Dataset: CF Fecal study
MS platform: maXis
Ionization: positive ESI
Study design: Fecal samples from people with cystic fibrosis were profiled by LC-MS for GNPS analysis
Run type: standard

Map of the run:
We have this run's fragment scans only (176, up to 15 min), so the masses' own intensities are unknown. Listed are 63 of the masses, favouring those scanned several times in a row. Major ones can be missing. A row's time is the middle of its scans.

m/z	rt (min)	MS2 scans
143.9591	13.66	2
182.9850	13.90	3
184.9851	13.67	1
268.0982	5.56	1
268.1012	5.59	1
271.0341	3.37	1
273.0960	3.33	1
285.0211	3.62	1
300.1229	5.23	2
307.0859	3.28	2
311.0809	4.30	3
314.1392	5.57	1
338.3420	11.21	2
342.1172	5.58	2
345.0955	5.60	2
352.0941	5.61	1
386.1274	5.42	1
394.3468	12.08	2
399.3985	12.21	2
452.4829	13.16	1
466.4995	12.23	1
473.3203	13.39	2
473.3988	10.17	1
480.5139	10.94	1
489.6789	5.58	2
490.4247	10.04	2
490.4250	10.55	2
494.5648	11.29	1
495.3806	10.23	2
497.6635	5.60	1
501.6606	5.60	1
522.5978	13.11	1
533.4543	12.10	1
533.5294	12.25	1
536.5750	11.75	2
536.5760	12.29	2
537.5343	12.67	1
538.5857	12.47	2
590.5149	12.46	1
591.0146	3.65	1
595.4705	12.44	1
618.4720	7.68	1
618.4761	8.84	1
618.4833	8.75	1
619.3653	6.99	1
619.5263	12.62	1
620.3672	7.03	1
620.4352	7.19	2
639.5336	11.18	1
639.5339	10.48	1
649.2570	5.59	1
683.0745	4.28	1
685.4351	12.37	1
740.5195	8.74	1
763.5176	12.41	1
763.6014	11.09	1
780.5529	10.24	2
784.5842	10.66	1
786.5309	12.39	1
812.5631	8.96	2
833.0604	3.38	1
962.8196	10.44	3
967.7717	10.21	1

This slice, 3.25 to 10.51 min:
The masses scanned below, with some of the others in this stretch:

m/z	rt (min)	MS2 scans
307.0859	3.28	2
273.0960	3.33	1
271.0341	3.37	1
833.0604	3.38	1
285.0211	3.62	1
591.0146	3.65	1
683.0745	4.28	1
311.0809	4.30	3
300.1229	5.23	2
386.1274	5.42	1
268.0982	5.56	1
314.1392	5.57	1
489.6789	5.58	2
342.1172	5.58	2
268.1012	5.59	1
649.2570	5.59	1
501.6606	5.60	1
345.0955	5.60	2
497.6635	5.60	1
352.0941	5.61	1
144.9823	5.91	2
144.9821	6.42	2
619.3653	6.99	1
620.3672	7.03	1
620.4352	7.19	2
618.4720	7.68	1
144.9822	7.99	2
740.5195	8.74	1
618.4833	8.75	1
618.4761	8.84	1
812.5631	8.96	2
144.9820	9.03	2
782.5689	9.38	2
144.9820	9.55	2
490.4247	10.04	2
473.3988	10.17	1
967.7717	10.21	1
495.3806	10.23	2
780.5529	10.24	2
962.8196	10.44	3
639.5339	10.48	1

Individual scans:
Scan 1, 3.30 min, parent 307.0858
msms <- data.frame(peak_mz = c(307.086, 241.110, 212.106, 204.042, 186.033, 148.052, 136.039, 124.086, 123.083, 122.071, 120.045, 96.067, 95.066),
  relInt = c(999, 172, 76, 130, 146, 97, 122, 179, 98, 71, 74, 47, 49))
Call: Tentatively Cc1cc(C)nc(NS(=O)(=O)c2ccc(NC=O)cc2)n1 (C13H14N4O3S, [M+H]+).
Possible structures for C13H14N4O3S [M+H]+ (probability):
- Cc1cc(C)nc(NS(=O)(=O)c2ccc(NC=O)cc2)n1: 0.69
- something else: 0.31
Peaks:
- 122.071 C6H8N3+
- 124.086 C6H10N3+
- 136.039 C7H6NO2+
- 148.052 C9H8O2+•
- 186.033 C6H8N3O2S+
- 212.106 C12H12N4+•
- 307.086 C13H15N4O3S+ (precursor)

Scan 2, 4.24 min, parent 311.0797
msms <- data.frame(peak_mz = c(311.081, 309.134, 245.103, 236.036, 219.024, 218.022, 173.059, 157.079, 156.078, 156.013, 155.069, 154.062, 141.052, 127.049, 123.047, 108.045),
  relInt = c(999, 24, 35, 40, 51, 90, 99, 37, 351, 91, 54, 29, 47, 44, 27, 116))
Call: Likely Sulfadimethoxine, COc1cc(NS(=O)(=O)c2ccc(N)cc2)nc(OC)n1 (C12H14N4O4S, [M+H]+). Class: Benzene and substituted derivatives.
Possible structures for C12H14N4O4S [M+H]+ (probability):
- Sulfadimethoxine, COc1cc(NS(=O)(=O)c2ccc(N)cc2)nc(OC)n1: 0.75
- sulphamoprine, COc1cc(OC)nc(NS(=O)(=O)c2ccc(N)cc2)n1: 0.09
- Sulfadoxine, COc1ncnc(NS(=O)(=O)c2ccc(N)cc2)c1OC: 0.05
- something else: 0.11
Peaks:
- 108.045 C6H6NO+
- 123.047 C4H11O2S+
- 127.049 C5H7N2O2+
- 141.052 C5H7N3O2+•
- 155.069 C6H9N3O2+•
- 218.022 C6H8N3O4S+ from *S(=O)(=O)Nc1cc(OC)nc(OC)n1
- 245.103 C12H13N4O2+
- 311.081 C12H15N4O4S+ (precursor)

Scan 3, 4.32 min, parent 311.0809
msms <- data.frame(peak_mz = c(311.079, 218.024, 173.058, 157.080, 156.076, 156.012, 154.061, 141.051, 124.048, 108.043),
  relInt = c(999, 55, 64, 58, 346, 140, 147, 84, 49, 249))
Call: Likely Sulfadimethoxine, COc1cc(NS(=O)(=O)c2ccc(N)cc2)nc(OC)n1 (C12H14N4O4S, [M+H]+).
Possible structures for C12H14N4O4S [M+H]+ (probability):
- Sulfadimethoxine, COc1cc(NS(=O)(=O)c2ccc(N)cc2)nc(OC)n1: 0.75
- sulphamoprine, COc1cc(OC)nc(NS(=O)(=O)c2ccc(N)cc2)n1: 0.09
- Sulfadoxine, COc1ncnc(NS(=O)(=O)c2ccc(N)cc2)c1OC: 0.05
- something else: 0.11
Peaks:
- 108.043 C6H6NO+
- 154.061 C6H8N3O2+ from *Nc1cc(OC)nc(OC)n1
- 156.012 C6H6NO2S+ from *S(=O)(=O)c1ccc(N)cc1
- 156.076 C6H10N3O2+ from *Nc1cc(OC)nc(OC)n1
- 173.058 C9H7N3O+•
- 218.024 C9H6N4OS+•
- 311.079 C12H15N4O4S+ (precursor)

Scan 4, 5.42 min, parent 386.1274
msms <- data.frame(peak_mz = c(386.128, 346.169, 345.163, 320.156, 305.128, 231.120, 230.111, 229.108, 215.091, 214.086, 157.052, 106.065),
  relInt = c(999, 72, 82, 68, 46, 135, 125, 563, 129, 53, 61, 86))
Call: Likely formula C18H19N5O3S ([M+H]+, ion C18H20N5O3S+).
Possible structures for C18H19N5O3S [M+H]+ (probability):
- Nc1ccc(S(=O)(=O)Nc2nc3ccccc3nc2N2CCOCC2)cc1: 0.30
- something else: 0.70
Peaks:
- 106.065 C7H8N+
- 214.086 C13H12NO2+
- 215.091 C11H11N4O+
- 229.108 C12H13N4O+
- 231.120 C15H19S+
- 386.128 C18H20N5O3S+ (precursor)

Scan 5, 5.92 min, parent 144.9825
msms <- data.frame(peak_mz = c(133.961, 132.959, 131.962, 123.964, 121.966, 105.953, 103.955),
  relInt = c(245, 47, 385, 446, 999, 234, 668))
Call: Likely inorganic or metal-containing ion.

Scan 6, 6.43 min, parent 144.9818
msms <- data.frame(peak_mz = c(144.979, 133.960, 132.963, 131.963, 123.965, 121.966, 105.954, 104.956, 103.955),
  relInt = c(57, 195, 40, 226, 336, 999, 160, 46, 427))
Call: Likely inorganic or metal-containing ion.

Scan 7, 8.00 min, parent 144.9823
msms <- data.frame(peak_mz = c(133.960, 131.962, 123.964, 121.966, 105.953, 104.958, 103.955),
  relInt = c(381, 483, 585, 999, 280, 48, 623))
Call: Likely inorganic or metal-containing ion.

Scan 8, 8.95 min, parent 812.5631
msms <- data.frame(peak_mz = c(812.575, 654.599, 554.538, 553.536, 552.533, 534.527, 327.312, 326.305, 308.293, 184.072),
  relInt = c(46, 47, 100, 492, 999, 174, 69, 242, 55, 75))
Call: Likely formula C41H82NO12P ([M+H]+, ion C41H83NO12P+).
Peaks:
- 308.293 C20H38NO+
- 326.305 C20H40NO2+
- 552.533 C35H70NO3+
- 654.599 C40H80NO5+

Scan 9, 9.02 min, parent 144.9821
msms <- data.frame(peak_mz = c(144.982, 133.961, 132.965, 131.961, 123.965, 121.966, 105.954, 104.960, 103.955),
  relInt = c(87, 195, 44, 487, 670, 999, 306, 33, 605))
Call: Likely inorganic or metal-containing ion.

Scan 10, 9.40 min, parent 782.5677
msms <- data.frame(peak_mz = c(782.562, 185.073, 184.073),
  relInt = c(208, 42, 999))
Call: Likely formula C44H80NO8P ([M+H]+, ion C44H81NO8P+).
Peaks:
- 184.073 C5H15NO4P+
- 782.562 C44H81NO8P+ (precursor)

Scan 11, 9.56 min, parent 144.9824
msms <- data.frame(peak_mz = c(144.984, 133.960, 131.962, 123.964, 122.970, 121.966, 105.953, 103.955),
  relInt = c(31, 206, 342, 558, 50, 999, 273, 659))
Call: Likely inorganic or metal-containing ion.

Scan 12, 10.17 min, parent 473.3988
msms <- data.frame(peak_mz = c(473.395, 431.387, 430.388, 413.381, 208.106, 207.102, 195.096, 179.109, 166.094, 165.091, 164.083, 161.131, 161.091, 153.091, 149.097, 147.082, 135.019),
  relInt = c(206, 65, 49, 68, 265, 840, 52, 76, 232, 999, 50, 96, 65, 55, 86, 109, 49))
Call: Formula candidates: C31H53O3+ 0.64. The first would be C31H52O3 as [M+H]+. Assuming C31H53O3+: fragment formulas: 431.387 C29H51O2+, 207.102 C12H15O3+, 165.091 C10H13O2+, 153.091 C9H13O2+. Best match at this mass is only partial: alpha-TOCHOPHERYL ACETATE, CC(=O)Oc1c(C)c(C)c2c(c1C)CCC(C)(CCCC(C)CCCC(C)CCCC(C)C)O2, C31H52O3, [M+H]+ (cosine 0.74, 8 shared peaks).

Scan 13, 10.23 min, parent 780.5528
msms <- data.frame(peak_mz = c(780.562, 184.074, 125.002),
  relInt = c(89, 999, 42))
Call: Likely formula C44H78NO8P ([M+H]+, ion C44H79NO8P+). A better scan would help confirm this.
Peaks:
- 184.074 C5H15NO4P+

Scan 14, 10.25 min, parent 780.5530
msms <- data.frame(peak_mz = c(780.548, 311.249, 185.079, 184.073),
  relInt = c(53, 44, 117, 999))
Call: Likely formula C44H78NO8P ([M+H]+, ion C44H79NO8P+). Class: Glycerophospholipids.
Peaks:
- 184.073 C5H15NO4P+
- 780.548 C44H79NO8P+ (precursor)

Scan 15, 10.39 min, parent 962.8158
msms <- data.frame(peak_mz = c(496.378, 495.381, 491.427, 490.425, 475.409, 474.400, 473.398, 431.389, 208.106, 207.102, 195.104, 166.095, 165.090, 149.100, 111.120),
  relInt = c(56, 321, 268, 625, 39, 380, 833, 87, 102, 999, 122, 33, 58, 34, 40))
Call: [2M+NH4]+ of C31H52O3; a weak lead is alpha-TOCHOPHERYL ACETATE, CC(=O)Oc1c(C)c(C)c2c(c1C)CCC(C)(CCCC(C)CCCC(C)CCCC(C)C)O2 or something close to it. Another ion of the same compound would help confirm this.
Peaks:
- 165.090 C10H13O2+
- 195.104 C14H13N+•
- 207.102 C12H15O3+
- 431.389 C29H51O2+
- 473.398 C31H53O3+
- 490.425 C31H56NO3+
- 495.381 C33H51O3+
- 496.378 C32H50NO3+

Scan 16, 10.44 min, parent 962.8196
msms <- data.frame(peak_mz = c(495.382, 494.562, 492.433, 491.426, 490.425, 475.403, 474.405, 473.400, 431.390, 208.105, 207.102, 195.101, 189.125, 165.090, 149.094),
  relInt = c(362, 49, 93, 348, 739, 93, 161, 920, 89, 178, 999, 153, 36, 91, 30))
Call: [2M+NH4]+ of C31H52O3; a weak lead is alpha-TOCHOPHERYL ACETATE, CC(=O)Oc1c(C)c(C)c2c(c1C)CCC(C)(CCCC(C)CCCC(C)CCCC(C)C)O2 or something close to it. Another ion of the same compound would help confirm this.
Peaks:
- 165.090 C10H13O2+
- 195.101 C11H15O3+
- 207.102 C12H15O3+
- 431.390 C29H51O2+
- 473.400 C31H53O3+
- 490.425 C31H56NO3+
- 495.382 C33H51O3+

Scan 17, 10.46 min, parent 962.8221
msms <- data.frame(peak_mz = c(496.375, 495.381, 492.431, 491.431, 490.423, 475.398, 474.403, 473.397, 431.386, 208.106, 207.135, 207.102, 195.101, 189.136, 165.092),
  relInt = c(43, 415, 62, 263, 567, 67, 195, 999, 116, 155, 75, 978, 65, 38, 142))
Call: Best ion formula, uncertain: C62H108NO6+. Another ion of the same compound would help confirm this.
Peaks:
- 195.101 C11H15O3+
- 207.102 C12H15O3+
- 431.386 C29H51O2+
- 473.397 C31H53O3+
- 475.398 C27H55O6+
- 491.431 C28H59O6+
- 495.381 C33H51O3+

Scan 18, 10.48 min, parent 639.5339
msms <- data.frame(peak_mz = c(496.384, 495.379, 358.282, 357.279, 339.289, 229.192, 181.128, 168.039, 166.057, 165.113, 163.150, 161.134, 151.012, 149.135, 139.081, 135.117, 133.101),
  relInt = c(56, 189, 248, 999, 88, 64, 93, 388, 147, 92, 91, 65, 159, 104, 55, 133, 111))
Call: Best ion formula, uncertain: C42H71O4+.
Peaks:
- 133.101 C10H13+
- 135.117 C10H15+
- 165.113 C7H17O4+
- 339.289 C21H39O3+
- 357.279 C24H37O2+

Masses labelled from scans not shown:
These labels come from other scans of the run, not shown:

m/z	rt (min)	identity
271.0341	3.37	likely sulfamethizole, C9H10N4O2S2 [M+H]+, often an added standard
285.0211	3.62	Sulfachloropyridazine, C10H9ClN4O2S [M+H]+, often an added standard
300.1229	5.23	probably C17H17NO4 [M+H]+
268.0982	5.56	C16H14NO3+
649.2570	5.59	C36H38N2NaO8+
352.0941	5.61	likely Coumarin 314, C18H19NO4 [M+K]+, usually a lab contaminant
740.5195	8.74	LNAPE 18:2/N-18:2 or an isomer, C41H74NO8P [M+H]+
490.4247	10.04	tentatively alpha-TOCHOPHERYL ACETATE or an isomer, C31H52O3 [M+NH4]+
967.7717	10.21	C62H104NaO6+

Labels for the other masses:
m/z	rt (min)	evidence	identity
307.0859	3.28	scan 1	tentatively Cc1cc(C)nc(NS(=O)(=O)c2ccc(NC=O)cc2)n1, C13H14N4O3S [M+H]+
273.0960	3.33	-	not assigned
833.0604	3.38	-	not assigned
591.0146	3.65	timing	probably [2M+Na]+ of the molecule that gives 285.0211 (Sulfachloropyridazine), often an added standard
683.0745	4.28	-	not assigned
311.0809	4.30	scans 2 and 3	likely Sulfadimethoxine, C12H14N4O4S [M+H]+, often an added standard
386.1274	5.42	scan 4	probably C18H19N5O3S [M+H]+
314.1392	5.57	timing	probably [M+H]+ of the molecule that gives 352.0941 (likely Coumarin 314), usually a lab contaminant
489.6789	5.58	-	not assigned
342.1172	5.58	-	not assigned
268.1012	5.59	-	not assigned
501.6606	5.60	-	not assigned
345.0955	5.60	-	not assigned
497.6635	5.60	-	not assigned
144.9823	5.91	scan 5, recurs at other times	probably an inorganic or metal-containing ion (perhaps background, or a peak's tail)
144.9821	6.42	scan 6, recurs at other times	probably an inorganic or metal-containing ion (perhaps background, or a peak's tail)
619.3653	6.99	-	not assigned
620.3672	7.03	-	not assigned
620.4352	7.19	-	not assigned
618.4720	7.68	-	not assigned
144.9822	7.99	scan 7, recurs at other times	probably an inorganic or metal-containing ion (perhaps background, or a peak's tail)
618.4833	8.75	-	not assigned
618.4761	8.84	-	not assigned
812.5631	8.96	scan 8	probably C41H82NO12P [M+H]+
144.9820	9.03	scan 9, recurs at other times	probably an inorganic or metal-containing ion (perhaps background, or a peak's tail)
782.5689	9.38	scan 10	probably C44H80NO8P [M+H]+
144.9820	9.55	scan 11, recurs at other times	probably an inorganic or metal-containing ion (perhaps background, or a peak's tail)
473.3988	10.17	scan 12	not assigned
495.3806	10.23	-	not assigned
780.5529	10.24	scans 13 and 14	probably C44H78NO8P [M+H]+
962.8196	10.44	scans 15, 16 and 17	tentatively alpha-TOCHOPHERYL ACETATE or an isomer, C31H52O3 [2M+NH4]+
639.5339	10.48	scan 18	tentatively C42H71O4+

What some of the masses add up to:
- At 3.62 min, 2 masses probably come from one molecule, Sulfachloropyridazine (C10H9ClN4O2S), often an added standard: 285.0211 [M+H]+ and 591.0146 [2M+Na]+.
- At 5.61 min, 2 masses probably come from one molecule, likely Coumarin 314 (C18H19NO4), usually a lab contaminant: 352.0941 [M+K]+ and 314.1392 [M+H]+.